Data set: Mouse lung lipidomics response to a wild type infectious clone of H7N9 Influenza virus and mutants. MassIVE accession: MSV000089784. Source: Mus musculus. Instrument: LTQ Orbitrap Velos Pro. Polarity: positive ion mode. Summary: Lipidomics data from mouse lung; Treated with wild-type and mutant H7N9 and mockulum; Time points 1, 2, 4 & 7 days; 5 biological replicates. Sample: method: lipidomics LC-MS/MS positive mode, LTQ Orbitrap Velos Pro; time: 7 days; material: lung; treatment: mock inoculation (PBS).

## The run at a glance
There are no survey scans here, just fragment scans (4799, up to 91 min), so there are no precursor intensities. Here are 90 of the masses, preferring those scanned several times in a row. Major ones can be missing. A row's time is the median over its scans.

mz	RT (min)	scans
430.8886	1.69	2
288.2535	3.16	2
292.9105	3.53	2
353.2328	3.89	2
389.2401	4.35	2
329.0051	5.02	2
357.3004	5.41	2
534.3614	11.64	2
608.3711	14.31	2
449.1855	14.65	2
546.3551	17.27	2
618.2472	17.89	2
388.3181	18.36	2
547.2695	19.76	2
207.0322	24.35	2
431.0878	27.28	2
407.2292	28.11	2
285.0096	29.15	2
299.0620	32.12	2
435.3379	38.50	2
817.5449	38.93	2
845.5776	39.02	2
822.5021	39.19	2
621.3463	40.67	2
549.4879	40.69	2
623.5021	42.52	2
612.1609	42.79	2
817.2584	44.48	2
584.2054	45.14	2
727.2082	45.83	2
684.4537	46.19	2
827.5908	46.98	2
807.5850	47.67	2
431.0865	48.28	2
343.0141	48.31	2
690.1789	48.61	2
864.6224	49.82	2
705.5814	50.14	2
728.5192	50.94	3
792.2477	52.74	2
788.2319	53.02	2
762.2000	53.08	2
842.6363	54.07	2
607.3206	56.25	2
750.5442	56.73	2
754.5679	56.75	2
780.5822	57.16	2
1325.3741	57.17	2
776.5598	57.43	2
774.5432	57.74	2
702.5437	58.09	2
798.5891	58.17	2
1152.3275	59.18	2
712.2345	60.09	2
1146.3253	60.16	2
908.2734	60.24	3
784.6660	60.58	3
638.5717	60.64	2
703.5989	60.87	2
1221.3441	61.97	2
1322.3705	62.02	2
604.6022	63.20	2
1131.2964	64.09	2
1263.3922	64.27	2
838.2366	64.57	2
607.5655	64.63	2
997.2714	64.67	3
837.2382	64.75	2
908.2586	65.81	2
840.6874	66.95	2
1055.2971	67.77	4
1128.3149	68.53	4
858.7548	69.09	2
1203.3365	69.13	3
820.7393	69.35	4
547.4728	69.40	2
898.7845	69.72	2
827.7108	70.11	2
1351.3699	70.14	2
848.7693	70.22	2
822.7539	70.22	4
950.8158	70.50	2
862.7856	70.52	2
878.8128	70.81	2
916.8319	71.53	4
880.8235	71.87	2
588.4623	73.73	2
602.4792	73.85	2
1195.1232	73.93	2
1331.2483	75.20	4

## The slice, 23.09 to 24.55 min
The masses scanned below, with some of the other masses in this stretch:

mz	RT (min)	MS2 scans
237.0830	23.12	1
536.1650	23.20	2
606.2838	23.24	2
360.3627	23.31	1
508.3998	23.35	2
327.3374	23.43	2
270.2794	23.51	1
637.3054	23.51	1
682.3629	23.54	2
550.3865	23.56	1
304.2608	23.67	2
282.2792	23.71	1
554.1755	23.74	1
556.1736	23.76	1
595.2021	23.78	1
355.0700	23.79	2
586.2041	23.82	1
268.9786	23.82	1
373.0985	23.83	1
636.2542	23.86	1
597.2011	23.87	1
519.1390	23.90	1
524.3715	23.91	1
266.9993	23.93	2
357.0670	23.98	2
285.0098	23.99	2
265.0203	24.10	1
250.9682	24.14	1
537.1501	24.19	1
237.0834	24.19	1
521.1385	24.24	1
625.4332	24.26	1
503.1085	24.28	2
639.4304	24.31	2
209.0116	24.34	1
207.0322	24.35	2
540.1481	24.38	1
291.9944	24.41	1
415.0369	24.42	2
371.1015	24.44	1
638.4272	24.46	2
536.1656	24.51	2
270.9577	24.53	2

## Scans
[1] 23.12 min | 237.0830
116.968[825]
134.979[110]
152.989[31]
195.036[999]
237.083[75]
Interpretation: Reads as inorganic or metal-containing ion.

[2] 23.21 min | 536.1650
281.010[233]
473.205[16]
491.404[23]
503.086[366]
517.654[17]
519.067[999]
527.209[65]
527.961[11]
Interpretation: Reads as siloxane background ion. This scan alone may not settle the call.

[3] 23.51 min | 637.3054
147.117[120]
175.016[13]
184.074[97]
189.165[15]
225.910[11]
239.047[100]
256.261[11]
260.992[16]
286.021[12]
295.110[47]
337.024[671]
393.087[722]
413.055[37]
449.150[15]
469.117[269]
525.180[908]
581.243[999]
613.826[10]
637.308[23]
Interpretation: Best ion formula, uncertain: C33H51O8P2+.
Annotated peaks: 637.308 = C33H51O8P2+ precursor; 581.243 = C29H43O8P2+; 525.180 = C25H35O8P2+; 469.117 = C21H27O8P2+; 393.087 = C15H23O8P2+; 337.024 = C11H15O8P2+; 295.110 = C15H20O4P+; 239.047 = C11H12O4P+; 147.117 = C11H15+
Candidates for C33H50O8P2 [M+H]+, with the chance of each: CC(C)(C)c1ccc(OP2(=O)OCC3(CO2)COP(=O)(Oc2ccc(C(C)(C)C)cc2C(C)(C)C)OC3)c(C(C)(C)C)c1 28%; other 72%

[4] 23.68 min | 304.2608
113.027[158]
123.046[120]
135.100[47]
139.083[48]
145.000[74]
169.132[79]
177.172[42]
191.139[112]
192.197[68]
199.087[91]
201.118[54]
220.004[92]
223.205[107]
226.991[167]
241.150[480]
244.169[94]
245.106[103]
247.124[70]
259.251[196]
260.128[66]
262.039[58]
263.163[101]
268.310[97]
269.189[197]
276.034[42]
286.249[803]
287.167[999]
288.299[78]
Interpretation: The ion is C18H35NNaO+. Another ion of the same compound would help confirm this. Some main peaks are unassigned, so the spectrum may be mixed.

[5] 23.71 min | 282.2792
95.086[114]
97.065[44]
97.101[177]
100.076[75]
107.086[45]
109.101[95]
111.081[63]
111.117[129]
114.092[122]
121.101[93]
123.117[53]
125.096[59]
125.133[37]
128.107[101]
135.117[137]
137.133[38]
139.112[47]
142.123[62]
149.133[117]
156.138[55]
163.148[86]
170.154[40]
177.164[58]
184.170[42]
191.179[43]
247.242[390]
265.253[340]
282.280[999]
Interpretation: A weak lead: FA 18:1 amide, C18H35NO, [M+H]+.
Annotated peaks: 282.280 = C18H36NO+ precursor; 265.253 = C18H33O+; 247.242 = C18H31+; 184.170 = C11H22NO+; 170.154 = C10H20NO+; 156.138 = C9H18NO+; 149.133 = C11H17+; 142.123 = C8H16NO+; 139.112 = C9H15O+; 137.133 = C10H17+; 135.117 = C10H15+; 128.107 = C7H14NO+; 125.133 = C9H17+; 125.096 = C8H13O+; 123.117 = C9H15+; 121.101 = C9H13+; 114.092 = C6H12NO+; 111.117 = C8H15+; 111.081 = C7H11O+; 109.101 = C8H13+; 107.086 = C8H11+; 100.076 = C5H10NO+; 97.101 = C7H13+; 97.065 = C6H9O+; 95.086 = C7H11+

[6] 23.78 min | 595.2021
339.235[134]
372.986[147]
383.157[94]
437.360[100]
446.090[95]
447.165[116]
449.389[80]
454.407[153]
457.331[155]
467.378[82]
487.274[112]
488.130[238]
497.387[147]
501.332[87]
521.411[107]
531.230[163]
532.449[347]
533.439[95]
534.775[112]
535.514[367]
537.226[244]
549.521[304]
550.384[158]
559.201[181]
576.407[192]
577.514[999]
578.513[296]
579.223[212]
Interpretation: Best ion formula, uncertain: C28H35O14+. Some main peaks are unassigned, so the spectrum may be mixed.

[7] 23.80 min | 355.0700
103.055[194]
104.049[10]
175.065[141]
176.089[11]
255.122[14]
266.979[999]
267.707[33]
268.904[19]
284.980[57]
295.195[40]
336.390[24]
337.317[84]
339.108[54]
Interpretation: Reads as siloxane background ion. This scan alone may not settle the call.

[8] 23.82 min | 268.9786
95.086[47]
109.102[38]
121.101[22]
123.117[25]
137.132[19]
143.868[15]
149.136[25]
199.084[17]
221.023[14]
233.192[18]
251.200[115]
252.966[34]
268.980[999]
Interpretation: Unassigned.

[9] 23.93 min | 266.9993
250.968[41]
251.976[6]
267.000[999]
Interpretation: Reads as inorganic or metal-containing ion. This scan alone may not settle the call.

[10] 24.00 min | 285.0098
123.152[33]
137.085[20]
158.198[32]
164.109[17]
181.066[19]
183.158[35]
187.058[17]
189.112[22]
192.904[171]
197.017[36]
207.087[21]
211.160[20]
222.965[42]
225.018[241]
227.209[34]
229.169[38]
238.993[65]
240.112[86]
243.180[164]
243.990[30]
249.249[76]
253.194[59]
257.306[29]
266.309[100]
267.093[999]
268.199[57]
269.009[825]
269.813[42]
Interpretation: Reads as inorganic or metal-containing ion. This scan alone may not settle the call.

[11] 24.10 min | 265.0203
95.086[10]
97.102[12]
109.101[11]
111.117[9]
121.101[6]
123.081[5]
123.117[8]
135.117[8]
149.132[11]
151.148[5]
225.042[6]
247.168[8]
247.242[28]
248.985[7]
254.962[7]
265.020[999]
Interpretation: Not annotated.

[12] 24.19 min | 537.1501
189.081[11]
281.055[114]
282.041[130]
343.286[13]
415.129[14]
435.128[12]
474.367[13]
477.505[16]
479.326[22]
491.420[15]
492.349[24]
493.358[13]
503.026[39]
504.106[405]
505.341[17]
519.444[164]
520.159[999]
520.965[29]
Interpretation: Reads as siloxane background ion. This scan alone may not settle the call.

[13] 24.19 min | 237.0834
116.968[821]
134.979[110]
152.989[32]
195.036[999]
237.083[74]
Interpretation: Reads as inorganic or metal-containing ion.

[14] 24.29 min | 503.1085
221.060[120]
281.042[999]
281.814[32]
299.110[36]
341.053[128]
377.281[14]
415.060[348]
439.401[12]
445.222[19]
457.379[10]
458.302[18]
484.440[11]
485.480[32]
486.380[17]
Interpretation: Reads as siloxane background ion. This scan alone may not settle the call.

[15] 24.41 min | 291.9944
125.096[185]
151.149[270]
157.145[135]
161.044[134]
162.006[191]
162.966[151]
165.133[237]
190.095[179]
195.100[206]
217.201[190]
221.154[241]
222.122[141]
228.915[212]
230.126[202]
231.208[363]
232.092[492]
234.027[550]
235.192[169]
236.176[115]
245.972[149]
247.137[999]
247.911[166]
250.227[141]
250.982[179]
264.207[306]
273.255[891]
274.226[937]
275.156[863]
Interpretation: Unassigned.

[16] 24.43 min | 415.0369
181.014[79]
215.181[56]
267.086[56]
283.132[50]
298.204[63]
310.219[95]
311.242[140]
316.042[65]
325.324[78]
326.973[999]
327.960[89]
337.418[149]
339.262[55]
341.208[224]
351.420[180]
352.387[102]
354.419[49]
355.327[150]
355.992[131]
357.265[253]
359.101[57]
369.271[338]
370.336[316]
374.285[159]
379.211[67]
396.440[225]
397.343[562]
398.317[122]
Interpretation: Reads as inorganic or metal-containing ion. This scan alone may not settle the call.

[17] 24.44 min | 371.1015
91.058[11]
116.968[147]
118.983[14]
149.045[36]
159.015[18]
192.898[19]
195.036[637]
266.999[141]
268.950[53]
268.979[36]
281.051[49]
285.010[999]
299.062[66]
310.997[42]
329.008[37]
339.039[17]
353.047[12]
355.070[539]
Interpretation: Reads as siloxane background ion.

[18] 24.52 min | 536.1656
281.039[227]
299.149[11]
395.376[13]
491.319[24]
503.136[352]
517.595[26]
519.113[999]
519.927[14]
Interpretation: Reads as siloxane background ion. This scan alone may not settle the call.

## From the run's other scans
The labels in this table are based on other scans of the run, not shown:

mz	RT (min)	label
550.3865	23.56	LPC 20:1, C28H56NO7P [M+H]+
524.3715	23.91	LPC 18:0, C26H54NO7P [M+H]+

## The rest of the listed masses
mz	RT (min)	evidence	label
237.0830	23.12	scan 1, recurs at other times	probably an inorganic or metal-containing ion (perhaps background, or a peak's tail)
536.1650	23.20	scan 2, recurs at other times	probably a siloxane background ion (perhaps background, or a peak's tail)
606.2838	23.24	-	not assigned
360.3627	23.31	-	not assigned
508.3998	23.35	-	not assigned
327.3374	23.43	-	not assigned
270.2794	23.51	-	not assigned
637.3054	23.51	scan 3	tentatively C33H51O8P2+
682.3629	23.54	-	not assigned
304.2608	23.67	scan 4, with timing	probably [M+Na]+ of the molecule that gives 282.2792 (tentatively FA 18:1 amide), usually a lab contaminant
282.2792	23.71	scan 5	tentatively FA 18:1 amide, C18H35NO [M+H]+, usually a lab contaminant
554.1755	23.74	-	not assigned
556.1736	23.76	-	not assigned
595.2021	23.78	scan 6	tentatively C28H35O14+ (the spectrum may be mixed)
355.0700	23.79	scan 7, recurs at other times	probably a siloxane background ion (perhaps background, or a peak's tail)
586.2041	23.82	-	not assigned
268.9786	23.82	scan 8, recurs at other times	not assigned (perhaps background, or a peak's tail)
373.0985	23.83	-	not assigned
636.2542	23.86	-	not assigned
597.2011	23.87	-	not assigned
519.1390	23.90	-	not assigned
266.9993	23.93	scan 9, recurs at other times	probably an inorganic or metal-containing ion (perhaps background, or a peak's tail)
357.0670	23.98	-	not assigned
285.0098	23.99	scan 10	probably an inorganic or metal-containing ion
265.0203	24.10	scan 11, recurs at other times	not assigned (perhaps background, or a peak's tail)
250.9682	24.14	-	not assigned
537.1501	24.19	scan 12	probably a siloxane background ion
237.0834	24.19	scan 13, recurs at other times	probably an inorganic or metal-containing ion (perhaps background, or a peak's tail)
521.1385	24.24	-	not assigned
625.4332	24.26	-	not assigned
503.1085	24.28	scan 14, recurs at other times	probably a siloxane background ion (perhaps background, or a peak's tail)
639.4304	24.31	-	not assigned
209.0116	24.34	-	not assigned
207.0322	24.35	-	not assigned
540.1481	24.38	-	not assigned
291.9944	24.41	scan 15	not assigned
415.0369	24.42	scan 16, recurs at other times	probably an inorganic or metal-containing ion (perhaps background, or a peak's tail)
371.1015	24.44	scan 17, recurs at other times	probably a siloxane background ion (perhaps background, or a peak's tail)
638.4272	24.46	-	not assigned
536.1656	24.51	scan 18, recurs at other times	probably a siloxane background ion (perhaps background, or a peak's tail)
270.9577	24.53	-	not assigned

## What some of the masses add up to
- At 23.71 min, 2 masses probably come from one molecule, tentatively FA 18:1 amide (C18H35NO), usually a lab contaminant: 282.2792 [M+H]+ and 304.2608 [M+Na]+.